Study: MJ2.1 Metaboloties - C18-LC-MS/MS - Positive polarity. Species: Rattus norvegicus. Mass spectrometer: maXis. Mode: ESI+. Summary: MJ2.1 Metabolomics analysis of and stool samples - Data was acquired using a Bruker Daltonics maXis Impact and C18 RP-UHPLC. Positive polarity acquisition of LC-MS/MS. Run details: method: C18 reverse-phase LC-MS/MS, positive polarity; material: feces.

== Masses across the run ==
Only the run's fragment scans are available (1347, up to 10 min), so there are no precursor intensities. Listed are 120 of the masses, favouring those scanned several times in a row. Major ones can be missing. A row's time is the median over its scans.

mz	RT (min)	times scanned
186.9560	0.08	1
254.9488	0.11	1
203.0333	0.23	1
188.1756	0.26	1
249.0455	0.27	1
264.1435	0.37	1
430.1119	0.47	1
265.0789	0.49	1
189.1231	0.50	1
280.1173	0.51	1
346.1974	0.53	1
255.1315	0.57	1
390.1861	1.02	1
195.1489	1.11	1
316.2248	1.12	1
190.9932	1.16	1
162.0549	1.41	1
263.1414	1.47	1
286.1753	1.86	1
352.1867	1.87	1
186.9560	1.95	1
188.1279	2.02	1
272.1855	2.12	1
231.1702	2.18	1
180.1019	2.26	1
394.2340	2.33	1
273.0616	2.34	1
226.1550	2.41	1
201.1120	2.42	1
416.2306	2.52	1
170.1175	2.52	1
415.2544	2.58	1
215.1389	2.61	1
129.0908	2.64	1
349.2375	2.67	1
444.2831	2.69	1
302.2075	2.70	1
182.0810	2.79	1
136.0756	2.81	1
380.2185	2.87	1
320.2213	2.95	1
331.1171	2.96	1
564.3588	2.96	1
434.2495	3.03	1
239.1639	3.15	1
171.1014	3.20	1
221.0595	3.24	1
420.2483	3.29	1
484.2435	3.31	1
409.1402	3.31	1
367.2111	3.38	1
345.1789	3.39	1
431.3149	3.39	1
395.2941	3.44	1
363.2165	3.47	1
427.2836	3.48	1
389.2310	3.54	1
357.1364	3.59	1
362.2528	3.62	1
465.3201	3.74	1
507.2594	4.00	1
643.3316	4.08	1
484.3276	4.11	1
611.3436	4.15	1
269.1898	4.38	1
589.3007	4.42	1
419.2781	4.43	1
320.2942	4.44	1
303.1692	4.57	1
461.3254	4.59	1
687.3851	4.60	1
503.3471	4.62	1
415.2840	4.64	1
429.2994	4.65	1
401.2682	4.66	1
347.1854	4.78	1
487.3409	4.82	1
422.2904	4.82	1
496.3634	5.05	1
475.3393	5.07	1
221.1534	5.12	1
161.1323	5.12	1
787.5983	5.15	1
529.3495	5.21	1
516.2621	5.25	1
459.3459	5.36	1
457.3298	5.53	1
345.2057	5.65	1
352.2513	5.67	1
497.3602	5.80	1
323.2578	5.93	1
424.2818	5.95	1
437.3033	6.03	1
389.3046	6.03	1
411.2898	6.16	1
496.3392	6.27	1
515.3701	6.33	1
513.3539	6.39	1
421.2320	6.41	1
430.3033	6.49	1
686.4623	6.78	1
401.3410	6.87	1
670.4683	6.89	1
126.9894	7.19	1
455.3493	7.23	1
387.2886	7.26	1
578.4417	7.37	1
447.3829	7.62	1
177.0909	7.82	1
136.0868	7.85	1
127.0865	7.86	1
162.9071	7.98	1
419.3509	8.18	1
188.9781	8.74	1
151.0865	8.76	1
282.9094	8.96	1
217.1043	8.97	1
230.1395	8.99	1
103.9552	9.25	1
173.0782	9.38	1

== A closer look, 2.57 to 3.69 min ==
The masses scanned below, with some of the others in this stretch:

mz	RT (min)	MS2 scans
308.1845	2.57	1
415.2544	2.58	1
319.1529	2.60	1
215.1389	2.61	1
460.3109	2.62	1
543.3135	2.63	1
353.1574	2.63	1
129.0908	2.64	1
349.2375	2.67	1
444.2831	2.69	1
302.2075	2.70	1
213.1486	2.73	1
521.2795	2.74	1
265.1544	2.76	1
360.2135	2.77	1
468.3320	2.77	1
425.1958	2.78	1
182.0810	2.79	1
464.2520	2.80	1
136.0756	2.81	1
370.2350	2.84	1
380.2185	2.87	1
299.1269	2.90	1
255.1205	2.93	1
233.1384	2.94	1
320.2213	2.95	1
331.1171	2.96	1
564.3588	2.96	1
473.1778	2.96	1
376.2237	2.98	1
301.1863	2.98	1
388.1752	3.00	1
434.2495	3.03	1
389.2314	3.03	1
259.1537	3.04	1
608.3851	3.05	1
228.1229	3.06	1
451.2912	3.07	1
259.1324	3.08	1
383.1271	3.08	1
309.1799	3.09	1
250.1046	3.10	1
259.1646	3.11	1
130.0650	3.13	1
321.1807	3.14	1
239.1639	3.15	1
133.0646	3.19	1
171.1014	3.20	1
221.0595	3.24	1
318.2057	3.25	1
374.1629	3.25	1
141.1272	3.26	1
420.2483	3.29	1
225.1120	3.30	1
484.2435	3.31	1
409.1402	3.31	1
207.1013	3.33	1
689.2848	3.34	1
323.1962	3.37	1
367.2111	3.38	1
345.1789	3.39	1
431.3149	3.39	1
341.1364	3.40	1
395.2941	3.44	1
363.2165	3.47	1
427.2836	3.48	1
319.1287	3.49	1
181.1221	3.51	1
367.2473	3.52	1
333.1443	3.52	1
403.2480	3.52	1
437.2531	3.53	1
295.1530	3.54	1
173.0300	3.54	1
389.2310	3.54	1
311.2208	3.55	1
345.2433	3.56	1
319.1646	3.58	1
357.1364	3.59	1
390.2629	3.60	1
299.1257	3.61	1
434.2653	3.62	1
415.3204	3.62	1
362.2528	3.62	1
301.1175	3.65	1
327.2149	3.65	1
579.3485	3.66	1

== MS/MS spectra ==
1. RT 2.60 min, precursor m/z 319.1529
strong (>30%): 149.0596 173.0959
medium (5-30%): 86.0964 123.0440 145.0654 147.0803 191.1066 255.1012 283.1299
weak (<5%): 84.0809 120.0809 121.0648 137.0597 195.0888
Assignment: Assigned ions: 173.0959 C12H13O+, 149.0596 C9H9O2+, 147.0803 C10H11O+. Best ion formula, uncertain: C18H23O5+. Estimated probability 0.70.

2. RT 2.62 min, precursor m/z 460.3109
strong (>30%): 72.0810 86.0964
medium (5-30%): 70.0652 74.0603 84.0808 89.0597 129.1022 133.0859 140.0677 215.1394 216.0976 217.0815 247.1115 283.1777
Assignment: Best ion formula, uncertain: C20H46NO10+. Estimated probability 0.87. Class: Organooxygen compounds. This scan alone may not settle the call.

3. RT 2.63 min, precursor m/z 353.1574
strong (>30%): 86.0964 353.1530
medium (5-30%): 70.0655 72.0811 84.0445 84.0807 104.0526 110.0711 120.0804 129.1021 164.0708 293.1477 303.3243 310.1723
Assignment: Fragments with one fitting formula: 120.0804 C8H10N+, 86.0964 C5H12N+, 84.0807 C5H10N+, 72.0811 C4H10N+, 70.0655 C4H8N+.

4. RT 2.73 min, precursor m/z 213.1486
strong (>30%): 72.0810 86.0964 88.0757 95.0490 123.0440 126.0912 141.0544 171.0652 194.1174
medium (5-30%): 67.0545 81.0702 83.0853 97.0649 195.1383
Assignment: Losses from the precursor: H2O to 195.1383. Fragments with one fitting formula: 97.0649 C6H9O+, 83.0853 C6H11+, 81.0702 C6H9+, 67.0545 C5H7+.

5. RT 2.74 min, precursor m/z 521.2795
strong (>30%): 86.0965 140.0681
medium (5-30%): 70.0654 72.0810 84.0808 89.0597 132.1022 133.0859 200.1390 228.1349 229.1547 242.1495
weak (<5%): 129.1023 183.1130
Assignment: Best ion formula, uncertain: C25H38N5O7+. The selected precursor is its M+1 isotope peak. Estimated probability 0.52.

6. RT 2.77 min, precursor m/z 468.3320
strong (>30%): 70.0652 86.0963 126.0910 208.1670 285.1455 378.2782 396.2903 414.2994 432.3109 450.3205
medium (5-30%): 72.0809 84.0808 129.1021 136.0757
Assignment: Peaks explained: 450.3205 C26H44NO5+, 414.2994 C26H40NO3+. Best ion formula, uncertain: C26H46NO6+. Estimated probability 0.76.

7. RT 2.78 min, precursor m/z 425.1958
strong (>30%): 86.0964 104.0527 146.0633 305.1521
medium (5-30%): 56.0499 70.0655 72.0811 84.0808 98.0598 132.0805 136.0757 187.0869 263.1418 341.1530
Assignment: Fragments with one fitting formula: 136.0757 C8H10NO+, 86.0964 C5H12N+, 84.0808 C5H10N+, 70.0655 C4H8N+, 56.0499 C3H6N+.

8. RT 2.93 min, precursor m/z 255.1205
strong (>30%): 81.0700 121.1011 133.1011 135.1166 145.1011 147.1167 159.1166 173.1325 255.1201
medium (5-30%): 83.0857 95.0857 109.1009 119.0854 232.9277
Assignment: Composition C11H20NaO5+; not identified further. Another ion of the same compound would help confirm this.

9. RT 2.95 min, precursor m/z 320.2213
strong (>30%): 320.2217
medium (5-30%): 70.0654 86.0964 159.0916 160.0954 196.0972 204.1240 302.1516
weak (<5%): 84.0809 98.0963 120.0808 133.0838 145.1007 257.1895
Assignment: Fragment formulas: 86.0964 C5H12N+, 70.0654 C4H8N+. Best ion formula, uncertain: C19H30NO3+. Estimated probability 0.75.
Structure candidates for C19H29NO3 [M+H]+, most likely first: CCN(CC)CC1C(=O)OC2C1CCC(C)=C1CC3OC3(C)C12 (0.10) | CCCCNCC1C(=O)OC2C1CCC(C)=C1CC3OC3(C)C12 (0.09) | CC12CCCC3(CO3)C1CC1C(C2)OC(=O)C1CN1CCCC1 (0.04) | something else (0.77)

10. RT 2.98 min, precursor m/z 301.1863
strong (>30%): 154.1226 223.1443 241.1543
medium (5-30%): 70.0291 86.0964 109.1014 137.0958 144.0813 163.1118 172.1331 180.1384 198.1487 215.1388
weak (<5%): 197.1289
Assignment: Formula candidates: C13H25N4O4+, score 0.84. Top candidate: [M+H]+ of C13H24N4O4. Under C13H25N4O4+: fragment formulas: 241.1543 C12H21N2O3+, 223.1443 C12H19N2O2+, 172.1331 C9H18NO2+, 154.1226 C9H16NO+.

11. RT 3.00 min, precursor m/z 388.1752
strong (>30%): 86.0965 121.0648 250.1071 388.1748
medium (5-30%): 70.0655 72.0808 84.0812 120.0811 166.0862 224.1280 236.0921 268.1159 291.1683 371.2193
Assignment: Assigned ions: 250.1071 C13H16NO4+, 121.0648 C8H9O+, 86.0965 C5H12N+. Best ion formula, uncertain: C21H26NO6+. Estimated probability 0.61.

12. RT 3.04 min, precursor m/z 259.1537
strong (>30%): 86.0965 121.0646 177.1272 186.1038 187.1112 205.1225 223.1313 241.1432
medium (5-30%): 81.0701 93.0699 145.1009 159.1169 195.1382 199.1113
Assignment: Losses from the precursor: H2O to 241.1432, 3 H2O to 205.1225, CH2O2 + H2O to 195.1382. Fragments with one fitting formula: 93.0699 C7H9+, 86.0965 C5H12N+, 81.0701 C6H9+.

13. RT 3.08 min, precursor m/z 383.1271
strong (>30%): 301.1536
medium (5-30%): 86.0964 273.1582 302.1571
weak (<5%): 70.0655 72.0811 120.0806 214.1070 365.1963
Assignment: Formula candidates: C17H23N2O6S+, score 0.21. Fragments with one fitting formula: 86.0964 C5H12N+.

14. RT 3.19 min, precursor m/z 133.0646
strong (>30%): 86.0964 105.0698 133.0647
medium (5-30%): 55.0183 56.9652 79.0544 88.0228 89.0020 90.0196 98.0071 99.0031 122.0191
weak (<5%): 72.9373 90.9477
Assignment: Losses from the precursor: CO to 105.0698. Fragments with one fitting formula: 105.0698 C8H9+, 86.0964 C5H12N+, 79.0544 C6H7+, 55.0183 C3H3O+.

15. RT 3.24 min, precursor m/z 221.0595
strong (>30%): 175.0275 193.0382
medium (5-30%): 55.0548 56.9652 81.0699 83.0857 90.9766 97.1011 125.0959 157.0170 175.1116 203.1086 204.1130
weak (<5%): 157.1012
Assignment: Fragments with one fitting formula: 83.0857 C6H11+, 81.0699 C6H9+, 55.0548 C4H7+.

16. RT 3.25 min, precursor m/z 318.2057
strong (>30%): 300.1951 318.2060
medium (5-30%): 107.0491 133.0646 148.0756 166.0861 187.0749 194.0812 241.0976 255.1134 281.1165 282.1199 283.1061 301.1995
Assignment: Fragment formulas: 300.1951 C19H26NO2+, 148.0756 C9H10NO+, 133.0646 C9H9O+, 107.0491 C7H7O+. Best ion formula, uncertain: C19H28NO3+. Estimated probability 0.62.

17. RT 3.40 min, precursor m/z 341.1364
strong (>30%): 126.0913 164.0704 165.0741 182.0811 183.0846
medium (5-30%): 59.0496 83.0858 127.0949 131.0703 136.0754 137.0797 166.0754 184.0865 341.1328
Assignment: Fragments with one fitting formula: 131.0703 C6H11O3+, 126.0913 C7H12NO+, 83.0858 C6H11+, 59.0496 C3H7O+.

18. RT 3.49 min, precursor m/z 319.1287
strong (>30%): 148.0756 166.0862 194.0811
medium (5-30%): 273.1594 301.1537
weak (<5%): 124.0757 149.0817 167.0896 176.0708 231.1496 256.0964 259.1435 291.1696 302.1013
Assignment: Fragments: 256.0964 C15H14NO3+, 194.0811 C10H12NO3+, 166.0862 C9H12NO2+, 148.0756 C9H10NO+. Best ion formula, uncertain: C16H19N2O5+. Estimated probability 0.59.

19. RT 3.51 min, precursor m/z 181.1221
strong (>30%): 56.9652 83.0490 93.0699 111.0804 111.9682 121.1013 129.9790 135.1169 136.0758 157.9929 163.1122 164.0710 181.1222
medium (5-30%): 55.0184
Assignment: Peaks explained: 163.1122 C11H15O+, 121.1013 C9H13+, 111.0804 C7H11O+, 93.0699 C7H9+. Composition C11H17O2+; not identified further.

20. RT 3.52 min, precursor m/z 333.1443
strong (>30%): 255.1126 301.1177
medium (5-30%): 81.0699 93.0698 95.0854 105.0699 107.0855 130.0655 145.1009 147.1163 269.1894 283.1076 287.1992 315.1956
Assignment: Likely formula C17H20N2O5 ([M+H]+, ion C17H21N2O5+). This scan alone may not settle the call. Estimated probability 0.72.

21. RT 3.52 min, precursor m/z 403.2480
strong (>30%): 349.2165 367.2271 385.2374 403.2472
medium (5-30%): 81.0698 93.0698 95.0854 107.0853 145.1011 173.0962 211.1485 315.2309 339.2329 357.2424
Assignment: Assigned ions: 385.2374 C24H33O4+, 367.2271 C24H31O3+. Composition C24H35O5+; not identified further. Estimated probability 1.00.

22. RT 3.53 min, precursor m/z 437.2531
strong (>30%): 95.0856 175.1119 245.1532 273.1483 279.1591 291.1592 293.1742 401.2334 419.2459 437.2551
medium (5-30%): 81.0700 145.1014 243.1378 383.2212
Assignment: Formula candidates: C25H33N4O3+, score 0.12. Losses from the precursor: 2 H2O to 401.2334, 3 H2O to 383.2212. Fragments with one fitting formula: 145.1014 C11H13+, 95.0856 C7H11+, 81.0700 C6H9+.

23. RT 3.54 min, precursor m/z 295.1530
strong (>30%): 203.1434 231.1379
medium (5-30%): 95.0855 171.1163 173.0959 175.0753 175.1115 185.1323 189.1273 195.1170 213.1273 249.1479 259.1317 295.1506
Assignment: Best ion formula, uncertain: C16H23O5+. Another ion of the same compound would help confirm this. Estimated probability 0.81.

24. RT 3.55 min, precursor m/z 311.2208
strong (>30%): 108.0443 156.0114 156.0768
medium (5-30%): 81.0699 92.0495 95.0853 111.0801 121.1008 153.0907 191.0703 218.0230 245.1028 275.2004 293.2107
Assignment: Composition C18H31O4+; not identified further. Another ion of the same compound would help confirm this.

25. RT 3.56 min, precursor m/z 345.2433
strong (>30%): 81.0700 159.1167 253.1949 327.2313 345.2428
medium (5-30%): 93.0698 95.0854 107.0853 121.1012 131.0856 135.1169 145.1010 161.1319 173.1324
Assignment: Fragments: 327.2313 C22H31O2+, 253.1949 C19H25+, 159.1167 C12H15+, 135.1169 C10H15+, 107.0853 C8H11+, 81.0700 C6H9+. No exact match. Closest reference: 3-alpha-7-beta-12-keto, CC(CCC(=O)O)C1CCC2C3C(O)CC4CC(O)CCC4(C)C3CC(=O)C12C ([M+H-2H2O]+ 371.2581), shifted by -26.0157 (-C2H2). Ion formula C22H33O3+. The formula is firmer than the structure.

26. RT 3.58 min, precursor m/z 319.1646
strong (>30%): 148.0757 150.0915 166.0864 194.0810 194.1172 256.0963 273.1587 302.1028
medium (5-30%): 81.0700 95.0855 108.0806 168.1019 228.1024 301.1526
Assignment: Fragments: 256.0963 C15H14NO3+, 194.1172 C11H16NO2+, 166.0864 C9H12NO2+, 148.0757 C9H10NO+. Likely formula C17H22N2O4 ([M+H]+, ion C17H23N2O4+). Estimated probability 0.84.

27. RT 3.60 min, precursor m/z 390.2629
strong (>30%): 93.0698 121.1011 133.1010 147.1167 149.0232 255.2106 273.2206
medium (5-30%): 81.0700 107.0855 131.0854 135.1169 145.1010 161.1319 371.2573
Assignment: Fragments: 273.2206 C19H29O+, 255.2106 C19H27+, 149.0232 C8H5O3+. Composition C23H36NO4+; not identified further. Estimated probability 0.99.

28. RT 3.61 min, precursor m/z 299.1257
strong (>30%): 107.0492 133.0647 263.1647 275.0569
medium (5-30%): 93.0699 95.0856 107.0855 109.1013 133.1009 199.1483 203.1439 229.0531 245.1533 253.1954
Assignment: Composition C16H20NaO4+; not identified further. Another ion of the same compound would help confirm this. Estimated probability 0.93.

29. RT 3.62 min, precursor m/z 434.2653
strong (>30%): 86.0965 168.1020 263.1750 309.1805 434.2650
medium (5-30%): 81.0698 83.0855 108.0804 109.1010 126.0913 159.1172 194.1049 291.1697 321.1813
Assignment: Fragments: 263.1750 C15H23N2O2+, 86.0965 C5H12N+. Composition C23H36N3O5+; not identified further. Estimated probability 0.93.

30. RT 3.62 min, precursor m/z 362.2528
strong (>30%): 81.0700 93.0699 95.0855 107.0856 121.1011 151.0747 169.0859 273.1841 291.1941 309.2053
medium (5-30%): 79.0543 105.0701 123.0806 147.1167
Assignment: Fragments: 291.1941 C18H27O3+, 151.0747 C9H11O2+, 121.1011 C9H13+. Likely formula C18H32O6 ([M+NH4]+, ion C18H36NO6+). Estimated probability 0.92.
Structure candidates for C18H32O6 [M+NH4]+, most likely first: delta14-10-PhytoF, CCC(O)C=CC1OC(C(O)CCCCCCCC(=O)O)CC1O (0.12) | delta14-9-PhytoF, CCC(O)C=CC(O)C1CC(O)C(CCCCCCCC(=O)O)O1 (0.06) | FA 18:2+4O, CCC(O)C1CC(O)C(C=CC(O)CCCCCCCC(=O)O)O1 (0.06) | delta10-13-PhytoF, CCC1OC(C(O)C=CC(O)CCCCCCCC(=O)O)CC1O (0.05) | something else (0.71)

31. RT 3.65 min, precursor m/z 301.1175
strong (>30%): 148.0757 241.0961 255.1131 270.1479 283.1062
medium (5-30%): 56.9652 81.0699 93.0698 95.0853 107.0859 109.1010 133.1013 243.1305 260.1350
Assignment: Peaks explained: 283.1062 C16H15N2O3+, 255.1131 C15H15N2O2+, 241.0961 C14H13N2O2+. Likely formula C16H16N2O4 ([M+H]+, ion C16H17N2O4+). Estimated probability 0.82.
Structure candidates for C16H16N2O4 [M+H]+, most likely first: C=CC1=C(C)C(=CC2=NC(=O)C(CCC(=O)O)=C2C)NC1=O (0.06) | CC(=O)Nc1ccc(O)c(-c2cc(NC(C)=O)ccc2O)c1 (0.05) | something else (0.89)

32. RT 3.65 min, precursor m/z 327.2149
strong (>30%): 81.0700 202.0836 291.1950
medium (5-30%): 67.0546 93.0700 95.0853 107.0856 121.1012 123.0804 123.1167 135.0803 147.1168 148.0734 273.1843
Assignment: Elutes with scan 30, and together they fit one molecule, C18H32O6, as [M+NH4]+ there and [M+H-H2O]+ here. So this ion is probably C18H31O5+.

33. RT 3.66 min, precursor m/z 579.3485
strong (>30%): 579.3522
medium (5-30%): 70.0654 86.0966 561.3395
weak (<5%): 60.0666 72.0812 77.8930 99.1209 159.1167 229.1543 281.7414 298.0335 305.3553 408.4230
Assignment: Formula candidates: C27H51N2O11+, score 0.34. Losses from the precursor: H2O to 561.3395. Fragments with one fitting formula: 159.1167 C12H15+, 86.0966 C5H12N+, 72.0812 C4H10N+, 70.0654 C4H8N+.

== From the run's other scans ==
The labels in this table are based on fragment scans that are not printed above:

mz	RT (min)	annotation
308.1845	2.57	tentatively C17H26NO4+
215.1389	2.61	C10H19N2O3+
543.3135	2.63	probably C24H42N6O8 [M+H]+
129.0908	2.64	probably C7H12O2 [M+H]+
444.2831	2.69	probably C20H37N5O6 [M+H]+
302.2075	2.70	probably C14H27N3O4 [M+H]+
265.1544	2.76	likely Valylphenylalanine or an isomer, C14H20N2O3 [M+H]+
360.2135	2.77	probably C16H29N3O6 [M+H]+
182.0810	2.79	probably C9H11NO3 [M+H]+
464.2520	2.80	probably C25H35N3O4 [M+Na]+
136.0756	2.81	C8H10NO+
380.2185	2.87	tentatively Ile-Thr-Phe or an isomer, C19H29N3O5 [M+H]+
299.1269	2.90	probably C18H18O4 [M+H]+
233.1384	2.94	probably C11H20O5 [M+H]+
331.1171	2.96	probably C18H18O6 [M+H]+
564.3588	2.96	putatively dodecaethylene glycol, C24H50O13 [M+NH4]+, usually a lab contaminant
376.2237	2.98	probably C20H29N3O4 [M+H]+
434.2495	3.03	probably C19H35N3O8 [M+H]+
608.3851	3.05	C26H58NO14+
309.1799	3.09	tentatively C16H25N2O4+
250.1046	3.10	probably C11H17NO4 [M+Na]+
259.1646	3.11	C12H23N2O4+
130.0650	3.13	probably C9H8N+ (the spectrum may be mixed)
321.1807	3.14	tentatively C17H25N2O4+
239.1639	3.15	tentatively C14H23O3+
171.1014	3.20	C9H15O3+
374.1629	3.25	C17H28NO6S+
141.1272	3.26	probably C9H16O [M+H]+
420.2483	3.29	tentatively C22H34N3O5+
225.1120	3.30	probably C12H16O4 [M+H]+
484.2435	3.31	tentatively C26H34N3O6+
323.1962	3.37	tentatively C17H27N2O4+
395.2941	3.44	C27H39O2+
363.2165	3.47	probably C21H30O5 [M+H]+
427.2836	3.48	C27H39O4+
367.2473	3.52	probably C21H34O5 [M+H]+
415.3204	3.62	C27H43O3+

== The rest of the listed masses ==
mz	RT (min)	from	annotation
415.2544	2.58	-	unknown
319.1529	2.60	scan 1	tentatively C18H23O5+
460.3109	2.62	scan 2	tentatively C20H46NO10+
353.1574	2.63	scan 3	unknown
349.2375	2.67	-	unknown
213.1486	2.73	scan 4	unknown
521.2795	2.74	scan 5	perhaps an isotope peak of C25H38N5O7+
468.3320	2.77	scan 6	tentatively C26H46NO6+
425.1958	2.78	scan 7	unknown
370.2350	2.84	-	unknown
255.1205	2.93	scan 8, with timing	probably [M+Na]+ of the molecule that gives 233.1384 (C11H20O5)
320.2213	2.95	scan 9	tentatively C19H30NO3+
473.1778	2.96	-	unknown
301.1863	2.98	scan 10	unknown
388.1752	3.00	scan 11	tentatively C21H26NO6+
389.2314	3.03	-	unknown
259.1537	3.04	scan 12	unknown
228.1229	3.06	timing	probably [M+H]+ of the molecule that gives 250.1046 (C11H17NO4)
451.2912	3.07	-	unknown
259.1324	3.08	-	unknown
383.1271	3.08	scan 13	unknown
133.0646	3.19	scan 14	unknown
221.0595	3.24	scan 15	unknown
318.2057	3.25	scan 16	tentatively C19H28NO3+
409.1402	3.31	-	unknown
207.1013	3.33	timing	probably [M+H-H2O]+ of the molecule that gives 225.1120 (C12H16O4)
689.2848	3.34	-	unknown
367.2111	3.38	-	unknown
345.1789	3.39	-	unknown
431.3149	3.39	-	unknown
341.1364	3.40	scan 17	unknown
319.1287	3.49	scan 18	tentatively C16H19N2O5+
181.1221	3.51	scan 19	probably C11H17O2+
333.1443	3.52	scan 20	probably C17H20N2O5 [M+H]+
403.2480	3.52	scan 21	C24H35O5+
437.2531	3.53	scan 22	unknown
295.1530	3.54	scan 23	tentatively C16H23O5+
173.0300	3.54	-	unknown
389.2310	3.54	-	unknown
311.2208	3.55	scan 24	probably C18H31O4+
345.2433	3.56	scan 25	C22H33O3+
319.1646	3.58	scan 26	probably C17H22N2O4 [M+H]+
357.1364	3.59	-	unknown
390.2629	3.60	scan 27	C23H36NO4+
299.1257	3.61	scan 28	probably C16H20NaO4+
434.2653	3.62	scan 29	C23H36N3O5+
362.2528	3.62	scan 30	probably C18H32O6 [M+NH4]+
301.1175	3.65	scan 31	probably C16H16N2O4 [M+H]+
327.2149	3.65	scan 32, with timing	probably [M+H-H2O]+ of the molecule that gives 362.2528 (C18H32O6)
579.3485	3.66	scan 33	unknown

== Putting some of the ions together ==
- At 2.94 min, 2 masses probably come from one molecule, C11H20O5: 233.1384 [M+H]+ and 255.1205 [M+Na]+.
- At 3.10 min, 2 masses probably come from one molecule, C11H17NO4: 250.1046 [M+Na]+ and 228.1229 [M+H]+.
- At 3.30 min, 2 masses probably come from one molecule, C12H16O4: 225.1120 [M+H]+ and 207.1013 [M+H-H2O]+.
- At 3.62 min, 2 masses probably come from one molecule, C18H32O6: 362.2528 [M+NH4]+ and 327.2149 [M+H-H2O]+.